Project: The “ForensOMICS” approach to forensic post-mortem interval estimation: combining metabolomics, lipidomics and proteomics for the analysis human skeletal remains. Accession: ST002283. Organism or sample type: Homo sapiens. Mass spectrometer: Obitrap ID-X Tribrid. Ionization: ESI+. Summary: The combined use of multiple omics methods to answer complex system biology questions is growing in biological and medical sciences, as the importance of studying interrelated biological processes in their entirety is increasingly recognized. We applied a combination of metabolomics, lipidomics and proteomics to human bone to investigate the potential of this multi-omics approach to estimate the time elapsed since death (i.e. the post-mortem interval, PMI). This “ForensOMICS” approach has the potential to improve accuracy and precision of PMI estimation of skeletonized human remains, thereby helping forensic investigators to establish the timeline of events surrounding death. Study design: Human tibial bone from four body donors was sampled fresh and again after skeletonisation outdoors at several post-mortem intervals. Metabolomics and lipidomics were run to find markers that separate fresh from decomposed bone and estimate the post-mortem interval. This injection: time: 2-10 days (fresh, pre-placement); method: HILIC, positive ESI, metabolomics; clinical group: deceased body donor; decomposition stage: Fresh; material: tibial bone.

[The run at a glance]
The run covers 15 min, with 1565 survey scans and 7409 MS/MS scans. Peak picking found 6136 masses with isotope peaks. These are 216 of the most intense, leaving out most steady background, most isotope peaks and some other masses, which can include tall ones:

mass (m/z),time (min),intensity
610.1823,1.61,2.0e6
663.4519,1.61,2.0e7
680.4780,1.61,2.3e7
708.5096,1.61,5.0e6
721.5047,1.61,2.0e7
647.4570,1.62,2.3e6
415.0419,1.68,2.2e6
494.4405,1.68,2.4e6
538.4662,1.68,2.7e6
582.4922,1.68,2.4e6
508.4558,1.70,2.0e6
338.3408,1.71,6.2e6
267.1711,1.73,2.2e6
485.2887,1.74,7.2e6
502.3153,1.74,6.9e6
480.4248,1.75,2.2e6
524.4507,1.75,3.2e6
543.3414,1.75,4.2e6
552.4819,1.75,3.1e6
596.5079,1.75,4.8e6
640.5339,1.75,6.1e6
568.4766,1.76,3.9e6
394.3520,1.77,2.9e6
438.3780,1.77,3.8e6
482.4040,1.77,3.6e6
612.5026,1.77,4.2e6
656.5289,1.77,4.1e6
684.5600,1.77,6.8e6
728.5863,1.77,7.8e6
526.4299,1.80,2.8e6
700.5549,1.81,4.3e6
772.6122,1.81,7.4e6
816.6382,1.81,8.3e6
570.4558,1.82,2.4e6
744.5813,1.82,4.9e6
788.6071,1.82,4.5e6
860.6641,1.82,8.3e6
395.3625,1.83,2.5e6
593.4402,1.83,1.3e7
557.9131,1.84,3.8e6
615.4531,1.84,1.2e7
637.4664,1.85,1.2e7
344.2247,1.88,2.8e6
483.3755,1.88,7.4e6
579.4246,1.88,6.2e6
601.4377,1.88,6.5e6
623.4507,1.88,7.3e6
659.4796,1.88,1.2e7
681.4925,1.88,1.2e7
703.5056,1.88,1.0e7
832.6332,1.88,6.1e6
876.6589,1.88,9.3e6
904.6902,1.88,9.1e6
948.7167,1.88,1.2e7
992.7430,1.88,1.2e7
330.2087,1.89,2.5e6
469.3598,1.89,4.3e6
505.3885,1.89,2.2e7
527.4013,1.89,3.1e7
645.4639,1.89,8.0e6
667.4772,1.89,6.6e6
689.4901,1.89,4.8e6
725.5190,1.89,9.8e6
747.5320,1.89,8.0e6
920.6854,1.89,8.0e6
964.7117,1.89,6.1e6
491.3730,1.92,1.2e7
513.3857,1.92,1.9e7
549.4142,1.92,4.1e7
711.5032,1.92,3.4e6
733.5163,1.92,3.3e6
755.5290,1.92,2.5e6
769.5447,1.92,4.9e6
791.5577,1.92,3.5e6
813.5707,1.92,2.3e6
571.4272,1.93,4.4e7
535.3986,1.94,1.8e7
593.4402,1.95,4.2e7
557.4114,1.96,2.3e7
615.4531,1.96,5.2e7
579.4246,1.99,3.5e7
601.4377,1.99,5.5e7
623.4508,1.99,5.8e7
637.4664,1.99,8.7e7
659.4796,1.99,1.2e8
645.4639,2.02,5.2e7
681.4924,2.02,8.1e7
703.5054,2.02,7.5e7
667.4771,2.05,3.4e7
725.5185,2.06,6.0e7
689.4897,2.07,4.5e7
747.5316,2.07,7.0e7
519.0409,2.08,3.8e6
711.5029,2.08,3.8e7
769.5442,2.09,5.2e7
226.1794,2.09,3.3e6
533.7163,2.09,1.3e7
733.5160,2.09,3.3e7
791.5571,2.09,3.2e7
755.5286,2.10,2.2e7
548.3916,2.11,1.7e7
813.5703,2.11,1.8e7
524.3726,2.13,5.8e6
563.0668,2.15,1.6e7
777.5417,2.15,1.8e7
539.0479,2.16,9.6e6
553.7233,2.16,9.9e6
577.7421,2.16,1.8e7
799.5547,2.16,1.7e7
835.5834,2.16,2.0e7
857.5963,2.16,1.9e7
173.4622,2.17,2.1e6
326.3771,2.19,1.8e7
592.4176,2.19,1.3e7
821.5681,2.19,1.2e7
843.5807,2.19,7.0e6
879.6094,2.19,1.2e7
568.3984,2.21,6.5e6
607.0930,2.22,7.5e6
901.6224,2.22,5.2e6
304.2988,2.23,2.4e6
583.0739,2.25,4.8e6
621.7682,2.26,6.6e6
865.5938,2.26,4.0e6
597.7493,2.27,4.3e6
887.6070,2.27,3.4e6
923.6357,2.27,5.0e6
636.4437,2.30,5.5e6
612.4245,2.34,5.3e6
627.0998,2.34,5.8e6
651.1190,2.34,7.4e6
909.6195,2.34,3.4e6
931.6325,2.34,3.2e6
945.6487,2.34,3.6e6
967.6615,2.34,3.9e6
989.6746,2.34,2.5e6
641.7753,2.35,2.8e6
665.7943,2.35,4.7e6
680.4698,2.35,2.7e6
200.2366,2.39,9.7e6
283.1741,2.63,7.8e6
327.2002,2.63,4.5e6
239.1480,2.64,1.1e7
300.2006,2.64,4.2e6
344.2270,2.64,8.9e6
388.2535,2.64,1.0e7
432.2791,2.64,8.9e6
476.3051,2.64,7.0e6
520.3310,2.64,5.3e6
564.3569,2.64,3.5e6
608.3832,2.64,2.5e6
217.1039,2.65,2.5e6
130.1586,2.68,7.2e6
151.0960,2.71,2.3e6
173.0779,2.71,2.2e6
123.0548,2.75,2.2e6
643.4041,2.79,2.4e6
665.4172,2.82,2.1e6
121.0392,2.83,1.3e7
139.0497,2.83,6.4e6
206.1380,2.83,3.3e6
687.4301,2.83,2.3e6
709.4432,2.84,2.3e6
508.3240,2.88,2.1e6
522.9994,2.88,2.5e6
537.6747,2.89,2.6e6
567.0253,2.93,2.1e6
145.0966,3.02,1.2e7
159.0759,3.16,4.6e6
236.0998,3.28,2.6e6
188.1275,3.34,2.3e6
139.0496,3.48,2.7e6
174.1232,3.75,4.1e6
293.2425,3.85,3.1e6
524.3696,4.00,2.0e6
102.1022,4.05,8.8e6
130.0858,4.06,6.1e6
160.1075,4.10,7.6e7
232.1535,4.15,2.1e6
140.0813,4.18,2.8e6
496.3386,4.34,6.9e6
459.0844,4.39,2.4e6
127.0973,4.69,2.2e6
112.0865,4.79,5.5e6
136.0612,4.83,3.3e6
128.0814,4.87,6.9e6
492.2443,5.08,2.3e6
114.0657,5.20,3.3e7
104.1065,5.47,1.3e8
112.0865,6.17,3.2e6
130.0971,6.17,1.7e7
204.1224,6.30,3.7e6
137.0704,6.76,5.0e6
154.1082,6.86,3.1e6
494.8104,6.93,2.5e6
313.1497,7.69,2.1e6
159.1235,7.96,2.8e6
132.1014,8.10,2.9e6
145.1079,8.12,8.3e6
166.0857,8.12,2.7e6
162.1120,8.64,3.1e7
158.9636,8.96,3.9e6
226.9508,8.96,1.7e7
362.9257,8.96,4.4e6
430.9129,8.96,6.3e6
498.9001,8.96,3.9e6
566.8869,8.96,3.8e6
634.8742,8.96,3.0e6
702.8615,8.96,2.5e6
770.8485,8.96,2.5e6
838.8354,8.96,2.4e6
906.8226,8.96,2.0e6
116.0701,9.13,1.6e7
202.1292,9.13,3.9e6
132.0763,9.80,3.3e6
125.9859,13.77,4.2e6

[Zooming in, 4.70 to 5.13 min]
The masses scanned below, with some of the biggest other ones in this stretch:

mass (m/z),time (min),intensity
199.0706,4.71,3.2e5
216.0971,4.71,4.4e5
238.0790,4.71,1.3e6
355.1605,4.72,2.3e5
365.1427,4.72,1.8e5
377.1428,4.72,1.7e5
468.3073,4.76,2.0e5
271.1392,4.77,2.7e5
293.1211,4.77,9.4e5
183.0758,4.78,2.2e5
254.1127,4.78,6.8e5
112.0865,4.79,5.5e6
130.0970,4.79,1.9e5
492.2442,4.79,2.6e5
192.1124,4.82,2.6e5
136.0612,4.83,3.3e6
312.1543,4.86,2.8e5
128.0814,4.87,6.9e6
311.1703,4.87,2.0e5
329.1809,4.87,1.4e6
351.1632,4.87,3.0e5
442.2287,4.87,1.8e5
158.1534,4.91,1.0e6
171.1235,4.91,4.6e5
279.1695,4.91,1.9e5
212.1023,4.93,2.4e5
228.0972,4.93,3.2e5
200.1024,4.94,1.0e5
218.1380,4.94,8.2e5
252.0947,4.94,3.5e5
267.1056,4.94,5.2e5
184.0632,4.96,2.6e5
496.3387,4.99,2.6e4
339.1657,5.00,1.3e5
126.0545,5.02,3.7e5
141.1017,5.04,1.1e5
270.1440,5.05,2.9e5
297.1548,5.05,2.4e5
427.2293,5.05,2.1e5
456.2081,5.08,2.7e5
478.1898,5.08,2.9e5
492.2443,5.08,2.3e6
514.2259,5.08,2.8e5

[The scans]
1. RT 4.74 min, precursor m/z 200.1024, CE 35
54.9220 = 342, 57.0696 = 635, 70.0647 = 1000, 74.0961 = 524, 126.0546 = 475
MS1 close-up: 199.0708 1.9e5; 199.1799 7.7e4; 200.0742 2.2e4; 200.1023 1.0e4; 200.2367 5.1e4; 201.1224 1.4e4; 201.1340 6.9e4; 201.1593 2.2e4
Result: C8H14N3O3+; most likely C8H13N3O3 as [M+H]+. No structure assigned. Confidence 0.71. Class: Carboxylic acids and derivatives. The spectrum may be mixed.
Assigned peaks:
- m/z 57.0696 C4H9+
- m/z 70.0647 C4H8N+
- m/z 74.0961 C4H12N+
- m/z 126.0546 C6H8NO2+ (C2H6N2O lost)

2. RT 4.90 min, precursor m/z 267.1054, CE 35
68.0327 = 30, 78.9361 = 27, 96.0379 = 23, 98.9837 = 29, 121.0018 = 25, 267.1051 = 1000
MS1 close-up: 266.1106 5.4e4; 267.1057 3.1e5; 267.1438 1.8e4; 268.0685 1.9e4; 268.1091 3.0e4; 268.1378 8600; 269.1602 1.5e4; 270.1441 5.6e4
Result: Tentative composition C9H16N4NaO4+. Another ion of the same compound would help confirm this.

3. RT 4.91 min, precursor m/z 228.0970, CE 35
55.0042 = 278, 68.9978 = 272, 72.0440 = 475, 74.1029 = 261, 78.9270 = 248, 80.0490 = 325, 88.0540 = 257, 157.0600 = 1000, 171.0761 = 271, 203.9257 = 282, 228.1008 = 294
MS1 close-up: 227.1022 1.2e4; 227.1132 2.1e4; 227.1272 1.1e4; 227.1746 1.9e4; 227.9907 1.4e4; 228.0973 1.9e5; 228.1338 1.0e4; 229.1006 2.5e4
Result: Tentative composition C9H14N3O4+. Confidence 0.73.
Assigned peaks:
- m/z 72.0440 C3H6NO+
- m/z 80.0490 C5H6N+
- m/z 157.0600 C6H9N2O3+ (C3H5NO lost)
- m/z 171.0761 C7H11N2O3+ (C2H3NO lost)
Ranked candidates for C9H13N3O4 [M+H]+:
- CCNC(=O)C1C(=O)N(C)C(=O)N(C)C1=O, p=0.12
- none of these, p=0.88

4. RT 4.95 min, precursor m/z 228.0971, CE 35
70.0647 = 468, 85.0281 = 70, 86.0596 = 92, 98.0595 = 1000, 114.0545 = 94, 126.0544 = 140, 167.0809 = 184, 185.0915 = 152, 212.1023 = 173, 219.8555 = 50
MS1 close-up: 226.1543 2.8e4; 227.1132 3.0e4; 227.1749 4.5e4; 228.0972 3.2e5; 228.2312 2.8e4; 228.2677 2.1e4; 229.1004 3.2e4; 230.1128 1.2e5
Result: Composition C9H14N3O4+; not identified further. Confidence 0.98.
Assigned peaks:
- m/z 70.0647 C4H8N+
- m/z 85.0281 C4H5O2+
- m/z 86.0596 C4H8NO+
- m/z 98.0595 C5H8NO+
- m/z 114.0545 C5H8NO2+
- m/z 126.0544 C6H8NO2+
- m/z 167.0809 C8H11N2O2+ (CH3NO2 lost)
- m/z 185.0915 C8H13N2O3+ (HNCO lost)

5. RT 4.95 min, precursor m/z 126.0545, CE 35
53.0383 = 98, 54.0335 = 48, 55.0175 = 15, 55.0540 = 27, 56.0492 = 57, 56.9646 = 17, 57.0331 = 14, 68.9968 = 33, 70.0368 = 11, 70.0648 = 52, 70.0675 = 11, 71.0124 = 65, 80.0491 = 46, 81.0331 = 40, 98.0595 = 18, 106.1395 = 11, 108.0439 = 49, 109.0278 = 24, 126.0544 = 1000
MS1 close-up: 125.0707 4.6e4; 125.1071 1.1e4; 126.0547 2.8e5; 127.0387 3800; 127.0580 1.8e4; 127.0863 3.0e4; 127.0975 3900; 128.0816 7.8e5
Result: C6H8NO2+; most likely C6H7NO2 as [M+H]+. No structure assigned. Confidence 0.99.
Assigned peaks:
- m/z 53.0383 C4H5+ (C2H3NO2 lost)
- m/z 54.0335 C3H4N+ (C3H4O2 lost)
- m/z 55.0175 C3H3O+ (C3H5NO lost)
- m/z 55.0540 C4H7+ (C2HNO2 lost)
- m/z 56.0492 C3H6N+ (C3H2O2 lost)
- m/z 57.0331 C3H5O+ (C3H3NO lost)
- m/z 68.9968 C3HO2+ (C3H7N lost)
- m/z 70.0648 C4H8N+ (C2O2 lost)
- m/z 71.0124 C3H3O2+ (C3H5N lost)
- m/z 80.0491 C5H6N+ (CH2O2 lost)
- m/z 81.0331 C5H5O+ (CH3NO lost)
- m/z 98.0595 C5H8NO+ (CO lost)
- m/z 108.0439 C6H6NO+ (H2O lost)
- m/z 109.0278 C6H5O2+ (NH3 lost)
- m/z 126.0544 C6H8NO2+ (precursor)
Ranked candidates for C6H7NO2 [M+H]+:
- 2-methyl-4H-1,4-oxazepin-5-one, CC1=CNC(=O)C=CO1, p=0.06
- Cc1occc(=O)c1N (in silico), p=0.04
- Cc1c(N)occc1=O (in silico), p=0.03
- none of these, p=0.87

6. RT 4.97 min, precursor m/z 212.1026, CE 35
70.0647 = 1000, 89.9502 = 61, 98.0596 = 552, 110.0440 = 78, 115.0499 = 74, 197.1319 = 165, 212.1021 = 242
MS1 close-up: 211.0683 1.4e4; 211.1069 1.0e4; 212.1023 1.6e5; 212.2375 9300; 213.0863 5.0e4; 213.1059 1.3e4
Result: Composition C9H14N3O3+; not identified further. Confidence 1.00.
Assigned peaks:
- m/z 70.0647 C4H8N+
- m/z 98.0596 C5H8NO+
- m/z 115.0499 C4H7N2O2+ (C5H7NO lost)
- m/z 212.1021 C9H14N3O3+ (precursor)

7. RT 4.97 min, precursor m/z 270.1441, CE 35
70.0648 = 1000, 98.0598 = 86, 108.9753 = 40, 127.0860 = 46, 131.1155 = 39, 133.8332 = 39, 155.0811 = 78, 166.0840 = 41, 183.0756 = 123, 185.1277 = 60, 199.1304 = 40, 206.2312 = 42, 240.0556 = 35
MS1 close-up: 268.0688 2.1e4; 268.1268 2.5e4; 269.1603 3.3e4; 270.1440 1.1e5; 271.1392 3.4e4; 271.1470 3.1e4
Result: C12H20N3O4+; most likely C12H19N3O4 as [M+H]+. No structure assigned. Confidence 0.97.
Assigned peaks:
- m/z 70.0648 C4H8N+
- m/z 98.0598 C5H8NO+
- m/z 127.0860 C6H11N2O+
- m/z 155.0811 C7H11N2O2+
- m/z 183.0756 C8H11N2O3+ (C4H9NO lost)
- m/z 185.1277 C9H17N2O2+ (C3H3NO2 lost)

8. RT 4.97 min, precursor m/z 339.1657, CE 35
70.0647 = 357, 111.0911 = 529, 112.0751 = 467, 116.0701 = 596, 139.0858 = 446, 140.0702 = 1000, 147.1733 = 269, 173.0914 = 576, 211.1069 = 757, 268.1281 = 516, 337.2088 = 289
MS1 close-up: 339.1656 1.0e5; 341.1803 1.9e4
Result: Tentative composition C15H23N4O5+. This scan alone may not settle the call. Confidence 0.72.
Assigned peaks:
- m/z 70.0647 C4H8N+
- m/z 111.0911 C6H11N2+
- m/z 112.0751 C6H10NO+
- m/z 116.0701 C5H10NO2+
- m/z 139.0858 C7H11N2O+
- m/z 140.0702 C7H10NO2+
- m/z 173.0914 C7H13N2O3+
- m/z 211.1069 C10H15N2O3+
- m/z 268.1281 C12H18N3O4+ (C3H5NO lost)

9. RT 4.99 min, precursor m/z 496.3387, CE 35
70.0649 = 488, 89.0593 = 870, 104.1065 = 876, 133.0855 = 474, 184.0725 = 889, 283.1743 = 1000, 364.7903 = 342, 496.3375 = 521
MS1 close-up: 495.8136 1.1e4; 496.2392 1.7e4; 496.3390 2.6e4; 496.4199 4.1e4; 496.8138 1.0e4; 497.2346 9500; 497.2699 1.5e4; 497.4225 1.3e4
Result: Composition C24H51NO7P+; not identified further. Confidence 0.99. Class: Glycerophospholipids. The spectrum may be mixed.
Assigned peaks:
- m/z 70.0649 C4H8N+
- m/z 104.1065 C5H14NO+
- m/z 184.0725 C5H15NO4P+
- m/z 496.3375 C24H51NO7P+ (precursor)

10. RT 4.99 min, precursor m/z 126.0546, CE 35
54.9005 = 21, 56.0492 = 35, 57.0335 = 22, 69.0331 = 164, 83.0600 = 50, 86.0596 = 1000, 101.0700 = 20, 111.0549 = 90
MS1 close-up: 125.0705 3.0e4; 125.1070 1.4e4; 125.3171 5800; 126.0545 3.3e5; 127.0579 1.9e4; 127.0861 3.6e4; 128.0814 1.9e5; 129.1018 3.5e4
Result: Composition C6H8NO2+; not identified further. Confidence 0.99.
Assigned peaks:
- m/z 69.0331 C4H5O+ (C2H3NO lost)

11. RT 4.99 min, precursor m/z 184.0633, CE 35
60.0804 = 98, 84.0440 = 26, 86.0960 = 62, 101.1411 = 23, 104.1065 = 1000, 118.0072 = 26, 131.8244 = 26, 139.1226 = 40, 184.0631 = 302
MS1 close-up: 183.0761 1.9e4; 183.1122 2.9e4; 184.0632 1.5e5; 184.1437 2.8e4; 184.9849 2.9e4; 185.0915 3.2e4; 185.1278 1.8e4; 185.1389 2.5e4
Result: Composition C5H14NO4S+; not identified further. Confidence 1.00.
Assigned peaks:
- m/z 60.0804 C3H10N+
- m/z 86.0960 C5H12N+ (H2O4S lost)
- m/z 104.1065 C5H14NO+ (SO3 lost)
- m/z 184.0631 C5H14NO4S+ (precursor)

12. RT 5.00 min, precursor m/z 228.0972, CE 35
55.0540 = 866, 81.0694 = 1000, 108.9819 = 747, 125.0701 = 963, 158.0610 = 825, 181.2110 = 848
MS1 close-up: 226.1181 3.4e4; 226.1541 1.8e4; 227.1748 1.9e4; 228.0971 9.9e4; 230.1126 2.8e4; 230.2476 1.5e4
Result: Composition C9H14N3O4+; not identified further. This scan alone may not settle the call. Confidence 0.94.
Assigned peaks:
- m/z 55.0540 C4H7+
- m/z 81.0694 C6H9+
- m/z 125.0701 C6H9N2O+

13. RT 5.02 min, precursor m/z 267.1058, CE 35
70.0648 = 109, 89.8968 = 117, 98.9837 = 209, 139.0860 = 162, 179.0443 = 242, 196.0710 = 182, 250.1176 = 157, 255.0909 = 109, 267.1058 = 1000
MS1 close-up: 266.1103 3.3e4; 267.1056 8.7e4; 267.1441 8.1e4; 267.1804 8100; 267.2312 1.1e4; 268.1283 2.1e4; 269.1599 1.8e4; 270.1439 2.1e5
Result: Tentative composition C9H16N4NaO4+. Confidence 0.78. Class: Carboxylic acids and derivatives. Another ion of the same compound would help confirm this. The spectrum may be mixed.
Assigned peaks:
- m/z 70.0648 C4H8N+
- m/z 139.0860 C7H11N2O+
- m/z 179.0443 C8H7N2O3+
- m/z 196.0710 C8H10N3O3+
- m/z 267.1058 C9H16N4NaO4+ (precursor)

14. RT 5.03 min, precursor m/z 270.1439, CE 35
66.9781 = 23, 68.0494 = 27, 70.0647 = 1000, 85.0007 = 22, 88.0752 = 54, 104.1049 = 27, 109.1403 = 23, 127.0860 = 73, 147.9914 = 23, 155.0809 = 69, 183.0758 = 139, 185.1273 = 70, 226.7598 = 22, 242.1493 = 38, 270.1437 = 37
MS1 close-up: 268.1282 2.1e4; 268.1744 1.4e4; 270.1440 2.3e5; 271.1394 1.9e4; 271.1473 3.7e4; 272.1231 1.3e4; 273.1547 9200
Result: C12H20N3O4+; most likely C12H19N3O4 as [M+H]+. No structure assigned. Confidence 0.99. Class: Carboxylic acids and derivatives.
Assigned peaks:
- m/z 70.0647 C4H8N+
- m/z 88.0752 C4H10NO+
- m/z 127.0860 C6H11N2O+
- m/z 155.0809 C7H11N2O2+
- m/z 183.0758 C8H11N2O3+ (C4H9NO lost)
- m/z 185.1273 C9H17N2O2+ (C3H3NO2 lost)
- m/z 270.1437 C12H20N3O4+ (precursor)

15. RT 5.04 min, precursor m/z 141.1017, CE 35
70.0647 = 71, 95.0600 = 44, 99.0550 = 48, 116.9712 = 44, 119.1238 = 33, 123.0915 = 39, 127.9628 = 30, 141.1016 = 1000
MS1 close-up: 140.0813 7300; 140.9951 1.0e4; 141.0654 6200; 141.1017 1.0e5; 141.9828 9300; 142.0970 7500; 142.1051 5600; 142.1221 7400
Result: Composition C7H13N2O+; not identified further. Confidence 0.95.
Assigned peaks:
- m/z 70.0647 C4H8N+ (C3H5NO lost)
- m/z 95.0600 C5H7N2+ (C2H6O lost)
- m/z 99.0550 C4H7N2O+ (C3H6 lost)
- m/z 123.0915 C7H11N2+ (H2O lost)
- m/z 141.1016 C7H13N2O+ (precursor)
Ranked candidates for C7H12N2O [M+H]+:
- (5-ethyl-1,2-dihydropyrazin-2-yl)methanol, CCC1=CNC(CO)C=N1, p=0.12
- 1-methyl-3-propan-2-ylpyrazol-4-ol, CC(C)c1nn(C)cc1O, p=0.05
- none of these, p=0.83

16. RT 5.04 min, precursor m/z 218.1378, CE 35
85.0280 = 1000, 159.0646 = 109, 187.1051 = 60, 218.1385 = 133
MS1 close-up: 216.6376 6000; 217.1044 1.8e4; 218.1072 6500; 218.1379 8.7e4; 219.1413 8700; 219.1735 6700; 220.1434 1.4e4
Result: Composition C10H20NO4+; not identified further. Confidence 1.00.
Assigned peaks:
- m/z 85.0280 C4H5O2+
- m/z 159.0646 C7H11O4+ (C3H9N lost)
- m/z 218.1385 C10H20NO4+ (precursor)

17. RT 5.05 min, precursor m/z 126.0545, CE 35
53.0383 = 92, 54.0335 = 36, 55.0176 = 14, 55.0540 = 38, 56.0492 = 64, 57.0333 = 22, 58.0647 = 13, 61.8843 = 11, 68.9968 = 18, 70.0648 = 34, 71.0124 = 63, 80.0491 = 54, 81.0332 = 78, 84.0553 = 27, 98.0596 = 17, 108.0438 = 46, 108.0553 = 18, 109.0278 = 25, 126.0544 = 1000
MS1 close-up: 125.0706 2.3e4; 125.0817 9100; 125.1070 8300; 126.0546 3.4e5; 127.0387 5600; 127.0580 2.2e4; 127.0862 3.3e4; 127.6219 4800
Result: C6H8NO2+; most likely C6H7NO2 as [M+H]+. No structure assigned. Confidence 0.99.
Assigned peaks:
- m/z 53.0383 C4H5+ (C2H3NO2 lost)
- m/z 54.0335 C3H4N+ (C3H4O2 lost)
- m/z 55.0176 C3H3O+ (C3H5NO lost)
- m/z 55.0540 C4H7+ (C2HNO2 lost)
- m/z 56.0492 C3H6N+ (C3H2O2 lost)
- m/z 57.0333 C3H5O+ (C3H3NO lost)
- m/z 68.9968 C3HO2+ (C3H7N lost)
- m/z 70.0648 C4H8N+ (C2O2 lost)
- m/z 71.0124 C3H3O2+ (C3H5N lost)
- m/z 80.0491 C5H6N+ (CH2O2 lost)
- m/z 81.0332 C5H5O+ (CH3NO lost)
- m/z 98.0596 C5H8NO+ (CO lost)
- m/z 108.0438 C6H6NO+ (H2O lost)
- m/z 109.0278 C6H5O2+ (NH3 lost)
- m/z 126.0544 C6H8NO2+ (precursor)
Ranked candidates for C6H7NO2 [M+H]+:
- 2-methyl-4H-1,4-oxazepin-5-one, CC1=CNC(=O)C=CO1, p=0.06
- Cc1occc(=O)c1N (in silico), p=0.04
- Cc1c(N)occc1=O (in silico), p=0.03
- none of these, p=0.87

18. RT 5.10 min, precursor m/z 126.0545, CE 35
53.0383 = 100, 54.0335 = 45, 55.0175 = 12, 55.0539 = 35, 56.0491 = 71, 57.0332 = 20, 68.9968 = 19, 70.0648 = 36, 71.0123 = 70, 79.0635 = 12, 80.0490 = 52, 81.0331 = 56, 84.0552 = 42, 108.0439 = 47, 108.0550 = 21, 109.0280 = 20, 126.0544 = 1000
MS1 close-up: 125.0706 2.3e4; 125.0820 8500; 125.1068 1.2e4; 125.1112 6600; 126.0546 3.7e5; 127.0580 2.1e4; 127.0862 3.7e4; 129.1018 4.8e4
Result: Composition C6H8NO2+; not identified further. Confidence 1.00.
Assigned peaks:
- m/z 53.0383 C4H5+ (C2H3NO2 lost)
- m/z 54.0335 C3H4N+ (C3H4O2 lost)
- m/z 55.0175 C3H3O+ (C3H5NO lost)
- m/z 55.0539 C4H7+ (C2HNO2 lost)
- m/z 56.0491 C3H6N+ (C3H2O2 lost)
- m/z 57.0332 C3H5O+ (C3H3NO lost)
- m/z 68.9968 C3HO2+ (C3H7N lost)
- m/z 70.0648 C4H8N+ (C2O2 lost)
- m/z 71.0123 C3H3O2+ (C3H5N lost)
- m/z 80.0490 C5H6N+ (CH2O2 lost)
- m/z 81.0331 C5H5O+ (CH3NO lost)
- m/z 108.0439 C6H6NO+ (H2O lost)
- m/z 109.0280 C6H5O2+ (NH3 lost)
- m/z 126.0544 C6H8NO2+ (precursor)

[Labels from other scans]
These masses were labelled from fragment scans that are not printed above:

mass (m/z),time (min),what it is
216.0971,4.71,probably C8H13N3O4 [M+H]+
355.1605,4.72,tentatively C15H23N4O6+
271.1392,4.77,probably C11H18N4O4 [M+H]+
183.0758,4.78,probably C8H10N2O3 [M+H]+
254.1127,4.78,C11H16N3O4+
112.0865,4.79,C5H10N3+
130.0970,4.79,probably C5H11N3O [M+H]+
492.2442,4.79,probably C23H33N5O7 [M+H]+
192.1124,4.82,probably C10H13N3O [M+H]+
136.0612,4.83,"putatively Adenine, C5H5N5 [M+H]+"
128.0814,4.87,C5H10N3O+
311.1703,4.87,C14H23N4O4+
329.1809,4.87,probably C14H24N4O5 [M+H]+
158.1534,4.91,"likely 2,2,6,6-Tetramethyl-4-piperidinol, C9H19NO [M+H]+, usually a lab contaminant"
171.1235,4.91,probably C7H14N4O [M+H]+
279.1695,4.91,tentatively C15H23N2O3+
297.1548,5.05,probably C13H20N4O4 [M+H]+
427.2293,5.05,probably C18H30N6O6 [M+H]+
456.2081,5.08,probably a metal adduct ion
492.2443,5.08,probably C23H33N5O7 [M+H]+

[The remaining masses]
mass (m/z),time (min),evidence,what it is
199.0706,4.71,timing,probably [M+H-NH3]+ of the molecule that gives 216.0971 (C8H13N3O4)
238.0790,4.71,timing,probably [M+Na]+ of the molecule that gives 216.0971 (C8H13N3O4)
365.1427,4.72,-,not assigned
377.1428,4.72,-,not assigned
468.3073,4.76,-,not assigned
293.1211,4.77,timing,probably [M+Na]+ of the molecule that gives 271.1392 (C11H18N4O4)
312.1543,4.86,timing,probably [M+H-NH3]+ of the molecule that gives 329.1809 (C14H24N4O5)
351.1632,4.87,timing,probably [M+Na]+ of the molecule that gives 329.1809 (C14H24N4O5)
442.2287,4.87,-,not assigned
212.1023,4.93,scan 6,C9H14N3O3+
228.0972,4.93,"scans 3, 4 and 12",tentatively C9H14N3O4+
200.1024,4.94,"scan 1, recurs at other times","probably C8H13N3O3 [M+H]+ (the spectrum may be mixed) (perhaps background, or a peak's tail)"
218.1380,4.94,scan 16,C10H20NO4+
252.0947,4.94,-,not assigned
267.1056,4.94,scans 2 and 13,tentatively C9H16N4NaO4+
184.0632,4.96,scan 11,C5H14NO4S+
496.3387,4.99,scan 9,C24H51NO7P+ (the spectrum may be mixed)
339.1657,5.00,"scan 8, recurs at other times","tentatively C15H23N4O5+ (perhaps background, or a peak's tail)"
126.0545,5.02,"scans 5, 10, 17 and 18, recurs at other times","probably C6H7NO2 [M+H]+ (perhaps background, or a peak's tail)"
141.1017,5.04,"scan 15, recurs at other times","C7H13N2O+ (perhaps background, or a peak's tail)"
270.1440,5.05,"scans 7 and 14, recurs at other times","probably C12H19N3O4 [M+H]+ (perhaps background, or a peak's tail)"
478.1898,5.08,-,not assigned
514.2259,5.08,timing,probably [M+Na]+ of the molecule that gives 492.2443 (C23H33N5O7)

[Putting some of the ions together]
- At 4.71 min, 3 masses probably come from one molecule, C8H13N3O4: 216.0971 [M+H]+, 238.0790 [M+Na]+ and 199.0706 [M+H-NH3]+.
- At 4.77 min, 2 masses probably come from one molecule, C11H18N4O4: 271.1392 [M+H]+ and 293.1211 [M+Na]+.
- At 4.87 min, 3 masses probably come from one molecule, C14H24N4O5: 329.1809 [M+H]+, 351.1632 [M+Na]+ and 312.1543 [M+H-NH3]+.
- At 5.08 min, 2 masses probably come from one molecule, C23H33N5O7: 492.2443 [M+H]+ and 514.2259 [M+Na]+.